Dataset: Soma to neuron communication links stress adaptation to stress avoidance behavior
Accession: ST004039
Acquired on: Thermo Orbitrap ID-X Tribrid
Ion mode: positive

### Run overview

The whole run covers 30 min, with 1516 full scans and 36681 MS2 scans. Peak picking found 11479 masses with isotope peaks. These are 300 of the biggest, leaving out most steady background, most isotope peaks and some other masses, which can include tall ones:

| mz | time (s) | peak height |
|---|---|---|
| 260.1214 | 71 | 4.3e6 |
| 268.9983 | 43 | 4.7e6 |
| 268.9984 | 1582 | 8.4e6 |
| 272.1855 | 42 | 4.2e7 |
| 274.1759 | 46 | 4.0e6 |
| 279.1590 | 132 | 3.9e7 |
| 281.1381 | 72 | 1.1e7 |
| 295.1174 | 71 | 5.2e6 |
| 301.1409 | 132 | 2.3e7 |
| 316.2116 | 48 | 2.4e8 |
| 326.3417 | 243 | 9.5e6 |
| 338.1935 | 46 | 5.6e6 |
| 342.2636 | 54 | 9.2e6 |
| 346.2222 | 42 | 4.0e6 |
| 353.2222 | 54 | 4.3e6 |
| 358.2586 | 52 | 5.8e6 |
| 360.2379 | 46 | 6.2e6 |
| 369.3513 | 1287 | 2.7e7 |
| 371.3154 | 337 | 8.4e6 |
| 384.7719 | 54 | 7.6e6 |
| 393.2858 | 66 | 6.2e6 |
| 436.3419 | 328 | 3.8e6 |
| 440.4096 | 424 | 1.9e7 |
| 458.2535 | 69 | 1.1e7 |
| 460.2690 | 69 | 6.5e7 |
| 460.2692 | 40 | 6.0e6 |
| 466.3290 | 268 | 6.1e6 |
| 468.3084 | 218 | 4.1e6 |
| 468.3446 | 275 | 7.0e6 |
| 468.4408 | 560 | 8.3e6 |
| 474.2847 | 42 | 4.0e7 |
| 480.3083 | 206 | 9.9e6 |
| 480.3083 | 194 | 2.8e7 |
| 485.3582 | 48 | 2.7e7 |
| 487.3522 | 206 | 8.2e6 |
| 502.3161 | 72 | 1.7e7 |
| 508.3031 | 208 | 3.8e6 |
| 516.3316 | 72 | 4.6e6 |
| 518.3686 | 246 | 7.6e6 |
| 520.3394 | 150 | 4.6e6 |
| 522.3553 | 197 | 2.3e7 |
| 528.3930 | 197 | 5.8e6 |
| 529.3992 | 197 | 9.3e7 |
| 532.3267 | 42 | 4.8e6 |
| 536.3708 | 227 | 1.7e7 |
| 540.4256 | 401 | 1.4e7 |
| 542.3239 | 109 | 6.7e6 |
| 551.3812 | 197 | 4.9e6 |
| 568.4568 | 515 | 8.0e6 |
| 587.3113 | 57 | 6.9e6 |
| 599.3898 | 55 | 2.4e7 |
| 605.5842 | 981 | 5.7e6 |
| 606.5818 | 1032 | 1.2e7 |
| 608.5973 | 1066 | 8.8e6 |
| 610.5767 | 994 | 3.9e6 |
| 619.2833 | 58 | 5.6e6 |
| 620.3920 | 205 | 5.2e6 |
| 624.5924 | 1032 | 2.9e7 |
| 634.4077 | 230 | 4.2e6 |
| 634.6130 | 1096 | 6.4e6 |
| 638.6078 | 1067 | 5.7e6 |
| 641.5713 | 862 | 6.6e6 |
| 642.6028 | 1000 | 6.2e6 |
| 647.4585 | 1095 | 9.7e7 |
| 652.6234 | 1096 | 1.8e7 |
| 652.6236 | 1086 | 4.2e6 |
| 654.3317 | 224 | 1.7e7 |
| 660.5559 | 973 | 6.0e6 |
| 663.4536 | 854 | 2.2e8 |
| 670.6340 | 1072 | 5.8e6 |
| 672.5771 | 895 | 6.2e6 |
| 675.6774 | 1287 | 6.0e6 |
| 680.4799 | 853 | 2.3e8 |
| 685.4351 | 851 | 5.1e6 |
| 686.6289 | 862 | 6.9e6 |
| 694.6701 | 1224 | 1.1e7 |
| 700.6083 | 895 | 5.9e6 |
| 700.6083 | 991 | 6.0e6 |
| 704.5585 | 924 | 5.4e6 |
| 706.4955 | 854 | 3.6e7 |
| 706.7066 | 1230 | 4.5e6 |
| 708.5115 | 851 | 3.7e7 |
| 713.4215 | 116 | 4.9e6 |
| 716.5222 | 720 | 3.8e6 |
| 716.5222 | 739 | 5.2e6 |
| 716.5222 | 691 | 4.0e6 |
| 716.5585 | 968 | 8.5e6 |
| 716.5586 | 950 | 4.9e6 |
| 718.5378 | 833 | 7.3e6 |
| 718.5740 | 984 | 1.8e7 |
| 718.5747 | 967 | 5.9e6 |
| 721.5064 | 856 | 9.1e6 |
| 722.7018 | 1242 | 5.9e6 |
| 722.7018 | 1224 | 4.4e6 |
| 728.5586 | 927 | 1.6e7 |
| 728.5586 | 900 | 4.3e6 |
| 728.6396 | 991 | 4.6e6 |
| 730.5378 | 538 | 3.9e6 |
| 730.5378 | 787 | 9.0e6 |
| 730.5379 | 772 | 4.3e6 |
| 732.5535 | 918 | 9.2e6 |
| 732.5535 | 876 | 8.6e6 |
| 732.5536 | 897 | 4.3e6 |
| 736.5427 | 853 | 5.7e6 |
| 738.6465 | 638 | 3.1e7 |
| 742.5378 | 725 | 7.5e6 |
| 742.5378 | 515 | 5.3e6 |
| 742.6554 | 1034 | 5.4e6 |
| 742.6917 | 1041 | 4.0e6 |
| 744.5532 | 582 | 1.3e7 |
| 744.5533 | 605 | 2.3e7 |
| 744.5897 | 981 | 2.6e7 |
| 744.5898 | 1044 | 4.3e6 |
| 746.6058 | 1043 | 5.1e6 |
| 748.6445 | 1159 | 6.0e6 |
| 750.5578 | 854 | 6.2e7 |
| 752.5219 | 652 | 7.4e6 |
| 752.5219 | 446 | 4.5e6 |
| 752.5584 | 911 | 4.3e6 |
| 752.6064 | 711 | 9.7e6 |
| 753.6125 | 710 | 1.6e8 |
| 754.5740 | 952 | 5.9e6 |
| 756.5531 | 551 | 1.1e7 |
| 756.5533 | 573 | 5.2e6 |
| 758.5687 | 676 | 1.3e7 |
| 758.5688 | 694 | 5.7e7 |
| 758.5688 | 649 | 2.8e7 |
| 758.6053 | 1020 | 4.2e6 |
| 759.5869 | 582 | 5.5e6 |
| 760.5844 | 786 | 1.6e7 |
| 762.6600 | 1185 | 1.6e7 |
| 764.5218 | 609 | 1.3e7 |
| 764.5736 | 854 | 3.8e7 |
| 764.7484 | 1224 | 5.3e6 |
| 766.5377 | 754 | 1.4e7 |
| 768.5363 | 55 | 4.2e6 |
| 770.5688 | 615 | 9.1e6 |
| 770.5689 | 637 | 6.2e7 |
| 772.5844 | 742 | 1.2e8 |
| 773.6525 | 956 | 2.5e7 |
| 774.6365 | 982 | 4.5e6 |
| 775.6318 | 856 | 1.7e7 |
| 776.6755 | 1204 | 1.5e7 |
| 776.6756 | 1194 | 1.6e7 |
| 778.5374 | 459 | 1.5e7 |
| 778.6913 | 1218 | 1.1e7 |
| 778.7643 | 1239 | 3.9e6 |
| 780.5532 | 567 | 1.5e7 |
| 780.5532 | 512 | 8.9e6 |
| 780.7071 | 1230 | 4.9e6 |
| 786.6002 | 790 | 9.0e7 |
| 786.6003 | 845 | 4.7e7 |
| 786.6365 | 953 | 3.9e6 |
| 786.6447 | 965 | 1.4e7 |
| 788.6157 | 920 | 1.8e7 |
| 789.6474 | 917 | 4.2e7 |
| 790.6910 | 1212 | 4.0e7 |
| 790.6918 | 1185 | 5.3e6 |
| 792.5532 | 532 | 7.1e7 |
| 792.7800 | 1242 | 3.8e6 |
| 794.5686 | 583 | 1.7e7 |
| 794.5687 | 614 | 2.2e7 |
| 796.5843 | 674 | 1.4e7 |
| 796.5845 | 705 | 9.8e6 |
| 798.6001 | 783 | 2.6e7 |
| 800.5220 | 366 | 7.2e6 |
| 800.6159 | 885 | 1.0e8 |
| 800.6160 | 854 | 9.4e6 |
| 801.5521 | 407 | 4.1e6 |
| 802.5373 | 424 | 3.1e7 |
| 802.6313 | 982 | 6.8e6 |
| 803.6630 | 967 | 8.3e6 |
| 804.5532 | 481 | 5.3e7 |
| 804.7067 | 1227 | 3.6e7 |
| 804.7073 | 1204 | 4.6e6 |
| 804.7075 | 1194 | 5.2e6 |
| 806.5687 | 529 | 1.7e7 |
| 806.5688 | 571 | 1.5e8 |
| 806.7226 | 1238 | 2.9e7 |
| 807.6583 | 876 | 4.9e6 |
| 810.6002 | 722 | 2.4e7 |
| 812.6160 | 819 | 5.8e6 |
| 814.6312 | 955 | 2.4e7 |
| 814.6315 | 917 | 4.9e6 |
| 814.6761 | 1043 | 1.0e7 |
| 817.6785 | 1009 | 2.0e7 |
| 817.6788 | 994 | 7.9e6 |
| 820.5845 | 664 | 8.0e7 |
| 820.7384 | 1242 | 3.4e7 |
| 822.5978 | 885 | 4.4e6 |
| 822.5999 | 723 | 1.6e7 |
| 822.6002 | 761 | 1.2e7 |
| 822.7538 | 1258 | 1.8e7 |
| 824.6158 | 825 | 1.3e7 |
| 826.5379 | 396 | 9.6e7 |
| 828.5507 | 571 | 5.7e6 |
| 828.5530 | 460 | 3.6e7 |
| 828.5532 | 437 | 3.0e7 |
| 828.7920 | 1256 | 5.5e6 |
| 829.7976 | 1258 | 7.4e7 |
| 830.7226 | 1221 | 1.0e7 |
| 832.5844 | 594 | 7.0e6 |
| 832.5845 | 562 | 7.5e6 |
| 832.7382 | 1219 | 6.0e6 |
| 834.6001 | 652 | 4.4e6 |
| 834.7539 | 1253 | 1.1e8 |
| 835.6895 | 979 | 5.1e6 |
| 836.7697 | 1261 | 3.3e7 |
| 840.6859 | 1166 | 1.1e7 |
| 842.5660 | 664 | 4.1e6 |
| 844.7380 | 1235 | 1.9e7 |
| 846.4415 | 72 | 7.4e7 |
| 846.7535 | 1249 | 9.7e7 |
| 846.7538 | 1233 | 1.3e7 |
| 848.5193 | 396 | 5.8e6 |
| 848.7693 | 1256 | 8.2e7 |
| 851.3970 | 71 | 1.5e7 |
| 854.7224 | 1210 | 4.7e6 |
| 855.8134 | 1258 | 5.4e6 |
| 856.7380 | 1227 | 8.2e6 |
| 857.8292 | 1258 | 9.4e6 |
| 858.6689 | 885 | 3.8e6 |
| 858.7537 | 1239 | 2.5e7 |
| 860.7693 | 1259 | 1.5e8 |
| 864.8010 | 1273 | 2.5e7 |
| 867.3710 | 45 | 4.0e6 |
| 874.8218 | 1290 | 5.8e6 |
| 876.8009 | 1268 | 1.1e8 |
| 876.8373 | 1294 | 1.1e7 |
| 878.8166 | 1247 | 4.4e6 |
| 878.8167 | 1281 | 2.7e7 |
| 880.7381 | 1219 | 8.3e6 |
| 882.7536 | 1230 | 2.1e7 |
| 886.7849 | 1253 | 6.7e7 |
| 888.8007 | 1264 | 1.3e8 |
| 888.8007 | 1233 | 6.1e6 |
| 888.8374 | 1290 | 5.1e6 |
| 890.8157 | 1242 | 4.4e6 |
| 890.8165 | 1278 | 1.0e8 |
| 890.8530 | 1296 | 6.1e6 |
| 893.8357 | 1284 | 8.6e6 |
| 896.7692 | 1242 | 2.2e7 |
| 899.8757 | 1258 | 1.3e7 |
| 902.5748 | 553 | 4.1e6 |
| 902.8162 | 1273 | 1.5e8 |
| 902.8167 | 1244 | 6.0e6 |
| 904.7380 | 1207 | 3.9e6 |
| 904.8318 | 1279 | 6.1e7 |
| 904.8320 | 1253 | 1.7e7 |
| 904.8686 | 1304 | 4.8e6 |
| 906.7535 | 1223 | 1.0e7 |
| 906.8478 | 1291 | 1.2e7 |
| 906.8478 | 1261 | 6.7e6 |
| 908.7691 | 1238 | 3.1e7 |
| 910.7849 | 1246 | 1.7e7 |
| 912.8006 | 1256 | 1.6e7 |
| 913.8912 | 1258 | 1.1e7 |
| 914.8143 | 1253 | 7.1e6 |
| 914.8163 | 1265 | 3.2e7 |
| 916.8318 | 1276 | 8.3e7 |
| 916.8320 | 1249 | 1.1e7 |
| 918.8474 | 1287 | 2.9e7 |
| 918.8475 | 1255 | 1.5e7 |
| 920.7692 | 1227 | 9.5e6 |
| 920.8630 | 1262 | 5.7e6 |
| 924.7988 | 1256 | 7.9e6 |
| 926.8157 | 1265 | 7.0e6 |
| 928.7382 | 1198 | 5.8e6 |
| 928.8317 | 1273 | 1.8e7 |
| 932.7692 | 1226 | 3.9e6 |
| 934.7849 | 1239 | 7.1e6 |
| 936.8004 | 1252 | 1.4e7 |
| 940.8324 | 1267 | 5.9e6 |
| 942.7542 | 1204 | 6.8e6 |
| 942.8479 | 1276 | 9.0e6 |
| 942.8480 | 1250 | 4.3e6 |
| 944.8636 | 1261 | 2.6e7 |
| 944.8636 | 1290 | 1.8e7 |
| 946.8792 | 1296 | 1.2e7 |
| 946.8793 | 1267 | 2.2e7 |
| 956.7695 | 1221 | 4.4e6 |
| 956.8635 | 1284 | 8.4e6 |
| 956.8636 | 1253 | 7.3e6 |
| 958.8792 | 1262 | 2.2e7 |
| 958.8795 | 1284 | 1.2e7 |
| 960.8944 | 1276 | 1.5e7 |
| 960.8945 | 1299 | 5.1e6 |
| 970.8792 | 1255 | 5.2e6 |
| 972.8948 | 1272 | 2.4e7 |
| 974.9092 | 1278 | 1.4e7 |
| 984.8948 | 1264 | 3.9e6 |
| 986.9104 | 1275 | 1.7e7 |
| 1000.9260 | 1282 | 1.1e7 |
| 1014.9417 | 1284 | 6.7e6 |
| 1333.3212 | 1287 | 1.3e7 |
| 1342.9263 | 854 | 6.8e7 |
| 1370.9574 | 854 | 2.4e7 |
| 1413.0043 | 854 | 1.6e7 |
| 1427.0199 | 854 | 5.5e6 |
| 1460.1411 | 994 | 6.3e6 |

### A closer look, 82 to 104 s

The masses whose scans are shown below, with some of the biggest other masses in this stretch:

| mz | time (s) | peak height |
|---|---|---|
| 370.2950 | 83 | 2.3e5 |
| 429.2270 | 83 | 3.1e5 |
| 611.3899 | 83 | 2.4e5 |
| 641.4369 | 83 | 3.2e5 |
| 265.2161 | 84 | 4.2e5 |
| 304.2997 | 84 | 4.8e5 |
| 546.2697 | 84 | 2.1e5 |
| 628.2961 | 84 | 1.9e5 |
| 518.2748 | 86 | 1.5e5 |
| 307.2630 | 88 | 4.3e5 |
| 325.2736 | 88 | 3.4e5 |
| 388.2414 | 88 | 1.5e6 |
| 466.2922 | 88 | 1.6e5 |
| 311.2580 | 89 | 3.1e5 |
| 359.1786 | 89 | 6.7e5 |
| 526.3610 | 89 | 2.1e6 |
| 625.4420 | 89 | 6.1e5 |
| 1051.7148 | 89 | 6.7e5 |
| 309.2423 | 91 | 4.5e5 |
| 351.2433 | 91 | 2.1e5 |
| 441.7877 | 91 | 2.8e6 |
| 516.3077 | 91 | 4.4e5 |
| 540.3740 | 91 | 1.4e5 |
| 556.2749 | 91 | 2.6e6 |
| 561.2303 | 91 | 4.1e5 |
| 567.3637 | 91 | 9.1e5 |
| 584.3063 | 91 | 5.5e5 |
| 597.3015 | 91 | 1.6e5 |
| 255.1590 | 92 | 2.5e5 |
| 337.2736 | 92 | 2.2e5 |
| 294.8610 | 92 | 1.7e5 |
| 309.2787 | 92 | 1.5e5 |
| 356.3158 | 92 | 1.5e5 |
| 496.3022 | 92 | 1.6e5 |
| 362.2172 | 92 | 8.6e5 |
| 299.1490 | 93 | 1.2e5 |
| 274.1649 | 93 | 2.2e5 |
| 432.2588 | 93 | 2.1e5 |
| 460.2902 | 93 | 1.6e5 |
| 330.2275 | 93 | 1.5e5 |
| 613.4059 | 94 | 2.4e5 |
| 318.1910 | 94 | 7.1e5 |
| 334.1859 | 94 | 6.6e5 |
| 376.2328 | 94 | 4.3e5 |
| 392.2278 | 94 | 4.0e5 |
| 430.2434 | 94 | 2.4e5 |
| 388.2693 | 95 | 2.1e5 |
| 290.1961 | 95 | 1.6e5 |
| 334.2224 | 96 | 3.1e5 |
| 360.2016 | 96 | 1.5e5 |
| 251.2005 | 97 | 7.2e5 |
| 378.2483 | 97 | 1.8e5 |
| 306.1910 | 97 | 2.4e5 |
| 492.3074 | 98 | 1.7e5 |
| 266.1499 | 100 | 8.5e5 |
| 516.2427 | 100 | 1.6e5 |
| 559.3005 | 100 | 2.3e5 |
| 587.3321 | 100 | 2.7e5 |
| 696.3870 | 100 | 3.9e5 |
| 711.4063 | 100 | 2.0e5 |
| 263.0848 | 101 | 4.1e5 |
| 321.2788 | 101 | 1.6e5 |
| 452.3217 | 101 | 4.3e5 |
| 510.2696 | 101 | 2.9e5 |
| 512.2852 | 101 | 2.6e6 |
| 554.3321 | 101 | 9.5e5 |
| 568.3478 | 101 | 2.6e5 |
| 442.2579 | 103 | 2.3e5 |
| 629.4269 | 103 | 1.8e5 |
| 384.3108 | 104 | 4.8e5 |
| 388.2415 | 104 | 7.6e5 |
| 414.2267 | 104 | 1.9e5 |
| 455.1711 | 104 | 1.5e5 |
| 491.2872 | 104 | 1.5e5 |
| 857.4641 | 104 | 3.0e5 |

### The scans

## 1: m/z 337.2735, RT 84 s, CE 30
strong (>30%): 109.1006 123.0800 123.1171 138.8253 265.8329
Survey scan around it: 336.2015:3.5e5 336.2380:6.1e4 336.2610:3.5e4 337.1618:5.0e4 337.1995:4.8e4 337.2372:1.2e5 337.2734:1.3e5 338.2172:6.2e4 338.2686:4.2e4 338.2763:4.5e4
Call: Composition C21H37O3+; not identified further. Confidence 1.00.
Fragment ions:
- 109.1006 C8H13+
- 123.0800 C8H11O+
- 123.1171 C9H15+

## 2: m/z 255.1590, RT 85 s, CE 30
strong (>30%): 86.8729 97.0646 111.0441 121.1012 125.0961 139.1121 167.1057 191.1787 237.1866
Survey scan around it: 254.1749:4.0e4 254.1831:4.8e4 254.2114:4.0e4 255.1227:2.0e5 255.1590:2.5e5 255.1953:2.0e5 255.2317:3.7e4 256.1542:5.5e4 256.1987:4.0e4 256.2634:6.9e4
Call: Best ion formula, uncertain: C14H23O4+. A better scan would help confirm this. Confidence 0.73. The spectrum may be mixed.
Fragment ions:
- 97.0646 C6H9O+
- 111.0441 C6H7O2+
- 121.1012 C9H13+
- 125.0961 C8H13O+
- 139.1121 C9H15O+
- 167.1057 C10H15O2+ (loss of C4H8O2)

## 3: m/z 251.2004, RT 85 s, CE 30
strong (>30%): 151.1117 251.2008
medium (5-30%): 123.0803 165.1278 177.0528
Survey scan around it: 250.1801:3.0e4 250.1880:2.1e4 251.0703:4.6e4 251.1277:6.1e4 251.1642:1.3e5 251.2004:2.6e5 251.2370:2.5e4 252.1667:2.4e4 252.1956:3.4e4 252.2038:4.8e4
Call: Composition C16H27O2+; not identified further. Confidence 0.98.
Fragment ions:
- 123.0803 C8H11O+
- 151.1117 C10H15O+
- 165.1278 C11H17O+ (loss of C5H10O)
- 251.2008 precursor

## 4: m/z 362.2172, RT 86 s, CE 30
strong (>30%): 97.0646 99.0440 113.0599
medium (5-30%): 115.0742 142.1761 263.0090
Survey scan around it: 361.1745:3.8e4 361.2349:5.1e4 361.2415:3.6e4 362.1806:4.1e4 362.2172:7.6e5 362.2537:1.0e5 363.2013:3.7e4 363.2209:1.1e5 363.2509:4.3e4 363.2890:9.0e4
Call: Composition C17H32NO7+; not identified further. Confidence 0.97.
Fragment ions:
- 97.0646 C6H9O+
- 99.0440 C5H7O2+
- 113.0599 C6H9O2+
- 115.0742 C6H11O2+
Structure candidates for C17H28O7 [M+NH4]+, most likely first:
- [6-oxo-6-(2-prop-2-enoyloxyethoxy)hexyl] 6-hydroxyhexanoate, C=CC(=O)OCCOC(=O)CCCCCOC(=O)CCCCCO 0.11
- C=CC(=O)OCCCOC(C1COC(C)(C)O1)C1COC(C)(C)O1 0.04
- other 0.85

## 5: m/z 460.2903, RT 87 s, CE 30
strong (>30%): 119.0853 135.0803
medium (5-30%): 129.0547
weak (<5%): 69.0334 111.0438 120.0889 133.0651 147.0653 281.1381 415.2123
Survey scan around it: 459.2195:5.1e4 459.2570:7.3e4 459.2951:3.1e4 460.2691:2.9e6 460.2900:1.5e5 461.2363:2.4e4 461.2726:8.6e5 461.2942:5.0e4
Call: Best ion formula, uncertain: C23H42NO8+. The call may need more than this one scan. Confidence 0.60. The spectrum may be mixed.
Fragment ions:
- 119.0853 C9H11+
- 129.0547 C6H9O3+
- 135.0803 C9H11O+

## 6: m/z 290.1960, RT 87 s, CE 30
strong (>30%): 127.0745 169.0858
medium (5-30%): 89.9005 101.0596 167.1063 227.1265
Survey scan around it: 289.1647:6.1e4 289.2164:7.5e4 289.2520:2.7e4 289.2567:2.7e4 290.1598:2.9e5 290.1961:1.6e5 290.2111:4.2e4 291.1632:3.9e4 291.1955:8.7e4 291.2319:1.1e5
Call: Best ion formula, uncertain: C14H28NO5+. Some main peaks are unassigned, so the spectrum may be mixed. The spectrum may be mixed.

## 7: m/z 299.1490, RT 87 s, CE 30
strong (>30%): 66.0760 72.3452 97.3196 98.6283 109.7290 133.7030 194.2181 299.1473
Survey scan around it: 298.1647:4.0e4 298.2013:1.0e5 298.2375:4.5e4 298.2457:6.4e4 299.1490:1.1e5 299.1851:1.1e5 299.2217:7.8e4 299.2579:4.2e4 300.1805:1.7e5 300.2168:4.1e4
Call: Best ion formula, uncertain: C15H23O6+. Another ion of the same compound would help confirm this. Some main peaks are unassigned, so the spectrum may be mixed. The spectrum may be mixed.

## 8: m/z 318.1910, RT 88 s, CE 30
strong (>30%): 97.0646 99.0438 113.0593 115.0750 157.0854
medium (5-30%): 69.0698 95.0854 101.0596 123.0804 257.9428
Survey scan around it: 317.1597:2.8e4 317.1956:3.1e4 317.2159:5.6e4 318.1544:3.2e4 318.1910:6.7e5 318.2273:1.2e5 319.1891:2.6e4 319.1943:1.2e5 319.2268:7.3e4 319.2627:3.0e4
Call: Best ion formula, uncertain: C15H28NO6+. Confidence 0.87.
Fragment ions:
- 69.0698 C5H9+
- 95.0854 C7H11+
- 97.0646 C6H9O+
- 99.0438 C5H7O2+
- 101.0596 C5H9O2+
- 113.0593 C6H9O2+
- 115.0750 C6H11O2+
- 123.0804 C8H11O+
- 157.0854 C8H13O3+

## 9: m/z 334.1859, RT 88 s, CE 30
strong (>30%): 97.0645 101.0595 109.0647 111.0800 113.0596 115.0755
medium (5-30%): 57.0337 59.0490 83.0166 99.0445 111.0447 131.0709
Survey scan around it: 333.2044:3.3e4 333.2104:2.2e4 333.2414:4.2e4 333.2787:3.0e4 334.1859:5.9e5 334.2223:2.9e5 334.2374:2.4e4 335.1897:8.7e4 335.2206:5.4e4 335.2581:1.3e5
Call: Composition C15H28NO7+; not identified further. Confidence 0.98.
Fragment ions:
- 57.0337 C3H5O+
- 59.0490 C3H7O+
- 97.0645 C6H9O+
- 99.0445 C5H7O2+
- 101.0595 C5H9O2+
- 109.0647 C7H9O+
- 111.0447 C6H7O2+
- 111.0800 C7H11O+
- 113.0596 C6H9O2+
- 115.0755 C6H11O2+
- 131.0709 C6H11O3+

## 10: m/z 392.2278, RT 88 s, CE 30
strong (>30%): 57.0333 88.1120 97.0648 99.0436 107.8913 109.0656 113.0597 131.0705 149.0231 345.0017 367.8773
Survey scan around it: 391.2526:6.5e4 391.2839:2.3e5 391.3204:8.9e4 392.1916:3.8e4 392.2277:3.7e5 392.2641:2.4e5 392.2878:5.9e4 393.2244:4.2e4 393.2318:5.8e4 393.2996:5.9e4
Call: Best ion formula, uncertain: C18H34NO8+. Confidence 0.80. The spectrum may be mixed.
Fragment ions:
- 57.0333 C3H5O+
- 88.1120 C5H14N+
- 97.0648 C6H9O+
- 99.0436 C5H7O2+
- 113.0597 C6H9O2+
- 131.0705 C6H11O3+
- 149.0231 C8H5O3+

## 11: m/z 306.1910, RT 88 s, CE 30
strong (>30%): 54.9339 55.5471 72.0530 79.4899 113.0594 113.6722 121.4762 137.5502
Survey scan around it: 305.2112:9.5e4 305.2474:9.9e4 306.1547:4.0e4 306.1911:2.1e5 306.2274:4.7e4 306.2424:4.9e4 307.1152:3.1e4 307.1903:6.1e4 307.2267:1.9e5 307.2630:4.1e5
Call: Best ion formula, uncertain: C14H28NO6+. Some main peaks are unassigned, so the spectrum may be mixed. The spectrum may be mixed.

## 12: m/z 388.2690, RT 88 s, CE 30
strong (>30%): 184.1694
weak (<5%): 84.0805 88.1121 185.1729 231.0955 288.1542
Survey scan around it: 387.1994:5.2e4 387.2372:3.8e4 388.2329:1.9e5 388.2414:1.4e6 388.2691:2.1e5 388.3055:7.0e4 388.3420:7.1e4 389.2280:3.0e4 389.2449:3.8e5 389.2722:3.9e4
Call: Best ion formula, uncertain: C20H38NO6+. A better scan would help confirm this. Confidence 0.75. The spectrum may be mixed.
Fragment ions:
- 84.0805 C5H10N+
- 184.1694 C11H22NO+

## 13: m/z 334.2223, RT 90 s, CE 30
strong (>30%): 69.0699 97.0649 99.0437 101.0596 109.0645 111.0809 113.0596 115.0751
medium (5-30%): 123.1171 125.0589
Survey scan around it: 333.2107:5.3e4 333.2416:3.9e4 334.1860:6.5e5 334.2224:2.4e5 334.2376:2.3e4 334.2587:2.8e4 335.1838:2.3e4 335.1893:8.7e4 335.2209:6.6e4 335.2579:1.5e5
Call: Ion C16H32NO6+, likely [M+NH4]+ of C16H28O6; structure open. Confidence 0.73. The spectrum may be mixed.
Fragment ions:
- 69.0699 C5H9+
- 97.0649 C6H9O+
- 99.0437 C5H7O2+
- 101.0596 C5H9O2+
- 109.0645 C7H9O+
- 111.0809 C7H11O+
- 113.0596 C6H9O2+
- 115.0751 C6H11O2+
- 123.1171 C9H15+
- 125.0589 C7H9O2+

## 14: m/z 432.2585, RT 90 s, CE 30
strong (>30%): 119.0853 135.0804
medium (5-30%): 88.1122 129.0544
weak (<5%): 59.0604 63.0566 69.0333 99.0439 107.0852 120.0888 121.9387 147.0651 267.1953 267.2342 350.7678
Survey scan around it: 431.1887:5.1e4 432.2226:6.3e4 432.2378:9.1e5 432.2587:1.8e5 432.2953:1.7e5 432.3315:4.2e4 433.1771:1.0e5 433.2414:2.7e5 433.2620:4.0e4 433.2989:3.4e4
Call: By mass alone: 135.0804 C9H11O+, 129.0544 C6H9O3+, 119.0853 C9H11+, 88.1122 C5H14N+. No formula scored well. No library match. The spectrum may be mixed.

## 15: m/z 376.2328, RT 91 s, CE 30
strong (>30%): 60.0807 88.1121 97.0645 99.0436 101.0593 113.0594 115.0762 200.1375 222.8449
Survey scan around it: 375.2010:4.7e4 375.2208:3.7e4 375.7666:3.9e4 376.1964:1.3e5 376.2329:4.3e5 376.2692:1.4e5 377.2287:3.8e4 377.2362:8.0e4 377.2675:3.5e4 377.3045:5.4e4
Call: Best ion formula, uncertain: C18H34NO7+. Confidence 0.74.
Fragment ions:
- 60.0807 C3H10N+
- 88.1121 C5H14N+
- 97.0645 C6H9O+
- 99.0436 C5H7O2+
- 101.0593 C5H9O2+
- 113.0594 C6H9O2+

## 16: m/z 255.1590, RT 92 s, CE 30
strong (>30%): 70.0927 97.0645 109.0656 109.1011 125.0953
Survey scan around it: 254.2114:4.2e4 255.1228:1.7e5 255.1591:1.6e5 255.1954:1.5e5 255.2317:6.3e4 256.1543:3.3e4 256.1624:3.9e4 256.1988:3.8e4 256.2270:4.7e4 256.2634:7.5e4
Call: Best ion formula, uncertain: C14H23O4+. Confidence 0.64. The spectrum may be mixed.
Fragment ions:
- 97.0645 C6H9O+
- 109.1011 C8H13+
- 125.0953 C8H13O+
Structure candidates for C14H22O4 [M+H]+, most likely first:
- Nipyrone C, CCC(C)(O)CC(C)c1cc(OC)c(C)c(=O)o1 0.26
- other 0.74

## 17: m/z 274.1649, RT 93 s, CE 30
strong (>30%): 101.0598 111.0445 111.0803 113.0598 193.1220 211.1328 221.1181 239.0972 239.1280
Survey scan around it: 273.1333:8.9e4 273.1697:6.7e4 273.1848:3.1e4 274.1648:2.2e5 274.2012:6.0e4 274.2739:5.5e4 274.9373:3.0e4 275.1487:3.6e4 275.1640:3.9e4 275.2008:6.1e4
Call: Ion C13H24NO5+, likely [M+NH4]+ of C13H20O5; structure open. Confidence 0.95.
Fragment ions:
- 101.0598 C5H9O2+
- 111.0445 C6H7O2+
- 111.0803 C7H11O+
- 113.0598 C6H9O2+
- 193.1220 C12H17O2+
- 211.1328 C12H19O3+ (loss of CH5NO2)
- 239.1280 C13H19O4+ (loss of H2O + NH3)
Structure candidates for C13H20O5 [M+NH4]+, most likely first:
- CC1CC(C)(C2OC(=O)C(C)C(O)C2C)OC1=O 0.20
- CC(=O)C1(C)CC2(O)CC(C)(C(C)=O)OC2(C)O1 0.08
- other 0.72

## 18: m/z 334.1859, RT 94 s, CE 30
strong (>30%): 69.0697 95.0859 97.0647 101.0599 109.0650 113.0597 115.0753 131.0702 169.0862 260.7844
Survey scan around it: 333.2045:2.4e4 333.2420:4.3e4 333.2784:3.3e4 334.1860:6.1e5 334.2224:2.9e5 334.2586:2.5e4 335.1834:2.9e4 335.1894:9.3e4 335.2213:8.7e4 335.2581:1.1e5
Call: Composition C15H28NO7+; not identified further. Confidence 0.97.
Fragment ions:
- 69.0697 C5H9+
- 95.0859 C7H11+
- 97.0647 C6H9O+
- 101.0599 C5H9O2+
- 109.0650 C7H9O+
- 113.0597 C6H9O2+
- 115.0753 C6H11O2+
- 131.0702 C6H11O3+
- 169.0862 C9H13O3+

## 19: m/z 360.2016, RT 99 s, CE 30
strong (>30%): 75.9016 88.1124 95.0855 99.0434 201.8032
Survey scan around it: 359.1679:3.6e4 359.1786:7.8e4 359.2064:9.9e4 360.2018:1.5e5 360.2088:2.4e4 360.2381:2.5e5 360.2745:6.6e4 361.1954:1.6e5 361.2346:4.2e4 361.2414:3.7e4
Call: Best ion formula, uncertain: C17H30NO7+. Confidence 0.51. The spectrum may be mixed.
Fragment ions:
- 88.1124 C5H14N+
- 95.0855 C7H11+
- 99.0434 C5H7O2+

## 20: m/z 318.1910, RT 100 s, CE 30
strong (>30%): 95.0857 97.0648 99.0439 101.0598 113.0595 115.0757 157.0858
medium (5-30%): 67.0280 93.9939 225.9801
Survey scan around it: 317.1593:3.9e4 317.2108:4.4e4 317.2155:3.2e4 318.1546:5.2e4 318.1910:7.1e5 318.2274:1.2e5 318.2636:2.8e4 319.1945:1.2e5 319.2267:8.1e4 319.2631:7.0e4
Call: Ion C15H28NO6+, likely [M+NH4]+ of C15H24O6; structure open. Confidence 0.89.
Fragment ions:
- 95.0857 C7H11+
- 97.0648 C6H9O+
- 99.0439 C5H7O2+
- 101.0598 C5H9O2+
- 113.0595 C6H9O2+
- 115.0757 C6H11O2+
- 157.0858 C8H13O3+

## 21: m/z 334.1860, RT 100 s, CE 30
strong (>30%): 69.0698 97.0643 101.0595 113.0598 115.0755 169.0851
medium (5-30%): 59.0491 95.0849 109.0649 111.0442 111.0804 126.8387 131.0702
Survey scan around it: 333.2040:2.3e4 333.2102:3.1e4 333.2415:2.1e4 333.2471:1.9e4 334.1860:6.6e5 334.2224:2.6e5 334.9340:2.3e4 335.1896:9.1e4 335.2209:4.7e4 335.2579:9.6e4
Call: Composition C15H28NO7+; not identified further. Confidence 0.97.
Fragment ions:
- 59.0491 C3H7O+
- 69.0698 C5H9+
- 95.0849 C7H11+
- 97.0643 C6H9O+
- 101.0595 C5H9O2+
- 109.0649 C7H9O+
- 111.0442 C6H7O2+
- 111.0804 C7H11O+
- 113.0598 C6H9O2+
- 115.0755 C6H11O2+
- 131.0702 C6H11O3+
- 169.0851 C9H13O3+

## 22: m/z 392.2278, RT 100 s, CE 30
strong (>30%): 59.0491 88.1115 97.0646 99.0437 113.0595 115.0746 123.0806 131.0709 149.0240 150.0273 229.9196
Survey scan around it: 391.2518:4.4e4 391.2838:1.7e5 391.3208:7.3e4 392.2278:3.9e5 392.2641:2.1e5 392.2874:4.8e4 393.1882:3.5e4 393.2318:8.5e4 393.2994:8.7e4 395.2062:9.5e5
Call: Best ion formula, uncertain: C18H34NO8+. Confidence 0.69.
Fragment ions:
- 59.0491 C3H7O+
- 97.0646 C6H9O+
- 99.0437 C5H7O2+
- 113.0595 C6H9O2+
- 115.0746 C6H11O2+
- 123.0806 C8H11O+
- 131.0709 C6H11O3+
- 149.0240 C8H5O3+

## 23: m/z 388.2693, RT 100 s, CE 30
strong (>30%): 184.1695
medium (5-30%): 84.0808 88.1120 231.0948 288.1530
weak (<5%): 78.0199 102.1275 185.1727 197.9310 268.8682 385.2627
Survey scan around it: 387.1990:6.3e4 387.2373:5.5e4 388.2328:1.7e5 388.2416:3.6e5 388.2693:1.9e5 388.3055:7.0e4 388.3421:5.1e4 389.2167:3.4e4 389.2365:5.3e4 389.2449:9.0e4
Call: Best ion formula, uncertain: C20H38NO6+. A better scan would help confirm this. Confidence 0.75. The spectrum may be mixed.
Fragment ions:
- 84.0808 C5H10N+
- 88.1120 C5H14N+
- 102.1275 C6H16N+
- 184.1695 C11H22NO+

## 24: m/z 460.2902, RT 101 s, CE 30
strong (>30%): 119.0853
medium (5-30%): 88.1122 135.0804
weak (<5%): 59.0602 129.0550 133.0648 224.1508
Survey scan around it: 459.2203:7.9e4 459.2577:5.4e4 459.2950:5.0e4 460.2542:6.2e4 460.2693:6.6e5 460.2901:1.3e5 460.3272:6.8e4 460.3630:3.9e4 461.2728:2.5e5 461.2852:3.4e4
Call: By mass alone: 135.0804 C9H11O+, 119.0853 C9H11+, 88.1122 C5H14N+. No formula scored well. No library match. The spectrum may be mixed.

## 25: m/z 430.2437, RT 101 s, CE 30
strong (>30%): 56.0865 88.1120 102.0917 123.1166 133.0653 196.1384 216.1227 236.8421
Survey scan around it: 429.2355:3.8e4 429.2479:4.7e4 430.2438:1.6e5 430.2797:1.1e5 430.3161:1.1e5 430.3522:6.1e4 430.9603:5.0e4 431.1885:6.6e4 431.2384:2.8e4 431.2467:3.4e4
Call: Best ion formula, uncertain: C21H36NO8+. Confidence 0.83. Likely class: Carboxylic acids and derivatives. A better scan would help confirm this. The spectrum may be mixed.
Fragment ions:
- 123.1166 C9H15+
- 133.0653 C9H9O+
- 216.1227 C10H18NO4+

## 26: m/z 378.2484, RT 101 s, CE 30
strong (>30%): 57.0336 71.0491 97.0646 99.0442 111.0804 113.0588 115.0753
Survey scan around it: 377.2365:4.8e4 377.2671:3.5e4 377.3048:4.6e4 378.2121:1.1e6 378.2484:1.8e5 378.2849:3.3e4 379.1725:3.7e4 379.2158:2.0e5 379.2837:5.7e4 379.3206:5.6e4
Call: Ion C18H36NO7+, likely [M+NH4]+ of C18H32O7; structure open. Confidence 0.71. The spectrum may be mixed.
Fragment ions:
- 57.0336 C3H5O+
- 71.0491 C4H7O+
- 97.0646 C6H9O+
- 99.0442 C5H7O2+
- 111.0804 C7H11O+
- 113.0588 C6H9O2+
- 115.0753 C6H11O2+

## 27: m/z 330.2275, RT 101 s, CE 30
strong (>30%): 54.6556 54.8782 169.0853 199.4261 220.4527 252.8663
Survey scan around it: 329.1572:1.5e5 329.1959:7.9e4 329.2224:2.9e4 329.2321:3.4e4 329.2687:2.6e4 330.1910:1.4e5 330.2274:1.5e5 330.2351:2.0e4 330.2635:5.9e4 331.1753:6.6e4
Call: Composition C17H32NO5+; not identified further. A better scan would help confirm this. Some main peaks are unassigned, so the spectrum may be mixed. The spectrum may be mixed.

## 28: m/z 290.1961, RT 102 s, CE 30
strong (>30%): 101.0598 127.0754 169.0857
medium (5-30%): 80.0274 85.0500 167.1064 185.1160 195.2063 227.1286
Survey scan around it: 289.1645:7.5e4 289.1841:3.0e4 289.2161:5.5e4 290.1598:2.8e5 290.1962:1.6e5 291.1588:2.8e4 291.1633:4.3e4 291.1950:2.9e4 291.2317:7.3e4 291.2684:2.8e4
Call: Ion C14H28NO5+, likely [M+NH4]+ of C14H24O5; structure open. Some main peaks are unassigned, so the spectrum may be mixed. The spectrum may be mixed.

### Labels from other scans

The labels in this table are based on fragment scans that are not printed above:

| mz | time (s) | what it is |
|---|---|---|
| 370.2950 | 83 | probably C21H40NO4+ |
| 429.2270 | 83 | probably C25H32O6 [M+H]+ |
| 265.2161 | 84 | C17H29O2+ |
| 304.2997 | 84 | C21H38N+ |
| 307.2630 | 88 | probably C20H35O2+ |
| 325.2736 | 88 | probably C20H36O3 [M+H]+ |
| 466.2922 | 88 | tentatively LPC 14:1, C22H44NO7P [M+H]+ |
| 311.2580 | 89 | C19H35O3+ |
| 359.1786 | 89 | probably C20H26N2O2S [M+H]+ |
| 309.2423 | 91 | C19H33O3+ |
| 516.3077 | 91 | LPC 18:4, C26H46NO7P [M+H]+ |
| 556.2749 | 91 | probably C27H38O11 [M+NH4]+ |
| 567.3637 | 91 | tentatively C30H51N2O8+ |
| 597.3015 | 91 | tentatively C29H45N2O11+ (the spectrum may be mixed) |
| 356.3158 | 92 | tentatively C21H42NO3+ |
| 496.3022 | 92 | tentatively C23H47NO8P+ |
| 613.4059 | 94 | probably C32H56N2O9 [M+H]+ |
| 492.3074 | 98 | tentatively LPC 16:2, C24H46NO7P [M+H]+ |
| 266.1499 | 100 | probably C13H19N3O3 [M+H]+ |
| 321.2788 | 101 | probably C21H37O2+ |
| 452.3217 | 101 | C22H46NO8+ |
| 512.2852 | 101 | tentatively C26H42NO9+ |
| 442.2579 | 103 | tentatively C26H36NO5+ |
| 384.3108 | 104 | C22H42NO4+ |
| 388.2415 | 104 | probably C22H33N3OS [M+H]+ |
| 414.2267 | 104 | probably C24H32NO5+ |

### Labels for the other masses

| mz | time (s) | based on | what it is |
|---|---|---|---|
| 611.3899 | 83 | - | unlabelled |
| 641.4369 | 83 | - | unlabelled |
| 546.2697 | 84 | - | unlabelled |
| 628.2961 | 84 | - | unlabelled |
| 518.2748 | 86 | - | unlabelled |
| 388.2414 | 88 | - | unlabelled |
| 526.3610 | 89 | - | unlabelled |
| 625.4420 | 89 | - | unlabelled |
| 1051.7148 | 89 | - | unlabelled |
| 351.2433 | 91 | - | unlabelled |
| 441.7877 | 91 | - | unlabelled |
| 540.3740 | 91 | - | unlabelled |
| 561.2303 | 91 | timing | probably [M+Na]+ of the molecule that gives 556.2749 (C27H38O11) |
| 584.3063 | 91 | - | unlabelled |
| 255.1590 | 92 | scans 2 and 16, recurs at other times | tentatively C14H23O4+ (the spectrum may be mixed) (perhaps background, or a peak's tail) |
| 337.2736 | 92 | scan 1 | C21H37O3+ |
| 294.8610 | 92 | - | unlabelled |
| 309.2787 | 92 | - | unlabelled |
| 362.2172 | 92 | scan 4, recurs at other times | C17H32NO7+ (perhaps background, or a peak's tail) |
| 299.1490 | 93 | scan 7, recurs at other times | tentatively C15H23O6+ (the spectrum may be mixed) (perhaps background, or a peak's tail) |
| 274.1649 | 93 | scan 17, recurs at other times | probably C13H20O5 [M+NH4]+ (perhaps background, or a peak's tail) |
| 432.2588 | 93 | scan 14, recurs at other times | unlabelled (perhaps background, or a peak's tail) |
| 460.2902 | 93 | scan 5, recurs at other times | tentatively C23H42NO8+ (the spectrum may be mixed) (perhaps background, or a peak's tail) |
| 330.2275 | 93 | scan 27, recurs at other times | probably C17H32NO5+ (the spectrum may be mixed) (perhaps background, or a peak's tail) |
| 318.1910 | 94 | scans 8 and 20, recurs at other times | probably C15H24O6 [M+NH4]+ (perhaps background, or a peak's tail) |
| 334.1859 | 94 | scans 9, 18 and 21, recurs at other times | C15H28NO7+ (perhaps background, or a peak's tail) |
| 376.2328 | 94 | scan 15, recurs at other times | tentatively C18H34NO7+ (perhaps background, or a peak's tail) |
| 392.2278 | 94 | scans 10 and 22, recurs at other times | tentatively C18H34NO8+ (the spectrum may be mixed) (perhaps background, or a peak's tail) |
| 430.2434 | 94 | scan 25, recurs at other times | tentatively C21H36NO8+ (the spectrum may be mixed) (perhaps background, or a peak's tail) |
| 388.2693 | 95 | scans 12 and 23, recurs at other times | tentatively C20H38NO6+ (the spectrum may be mixed) (perhaps background, or a peak's tail) |
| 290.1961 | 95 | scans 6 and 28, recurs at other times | probably C14H24O5 [M+NH4]+ (the spectrum may be mixed) (perhaps background, or a peak's tail) |
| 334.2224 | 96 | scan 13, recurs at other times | probably C16H28O6 [M+NH4]+ (the spectrum may be mixed) (perhaps background, or a peak's tail) |
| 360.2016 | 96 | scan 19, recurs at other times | tentatively C17H30NO7+ (the spectrum may be mixed) (perhaps background, or a peak's tail) |
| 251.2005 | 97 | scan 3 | C16H27O2+ |
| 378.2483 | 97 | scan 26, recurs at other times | probably C18H32O7 [M+NH4]+ (the spectrum may be mixed) (perhaps background, or a peak's tail) |
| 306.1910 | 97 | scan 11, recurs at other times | tentatively C14H28NO6+ (the spectrum may be mixed) (perhaps background, or a peak's tail) |
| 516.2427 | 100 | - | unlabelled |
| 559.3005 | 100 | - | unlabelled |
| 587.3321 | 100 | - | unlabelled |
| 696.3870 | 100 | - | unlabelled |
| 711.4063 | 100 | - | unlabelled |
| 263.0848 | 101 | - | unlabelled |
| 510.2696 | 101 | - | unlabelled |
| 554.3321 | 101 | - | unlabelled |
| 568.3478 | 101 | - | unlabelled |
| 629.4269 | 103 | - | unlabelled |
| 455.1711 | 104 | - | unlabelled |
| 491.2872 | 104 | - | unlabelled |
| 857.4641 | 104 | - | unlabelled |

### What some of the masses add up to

- At 91 s, 2 masses probably come from one molecule, C27H38O11: 556.2749 [M+NH4]+ and 561.2303 [M+Na]+.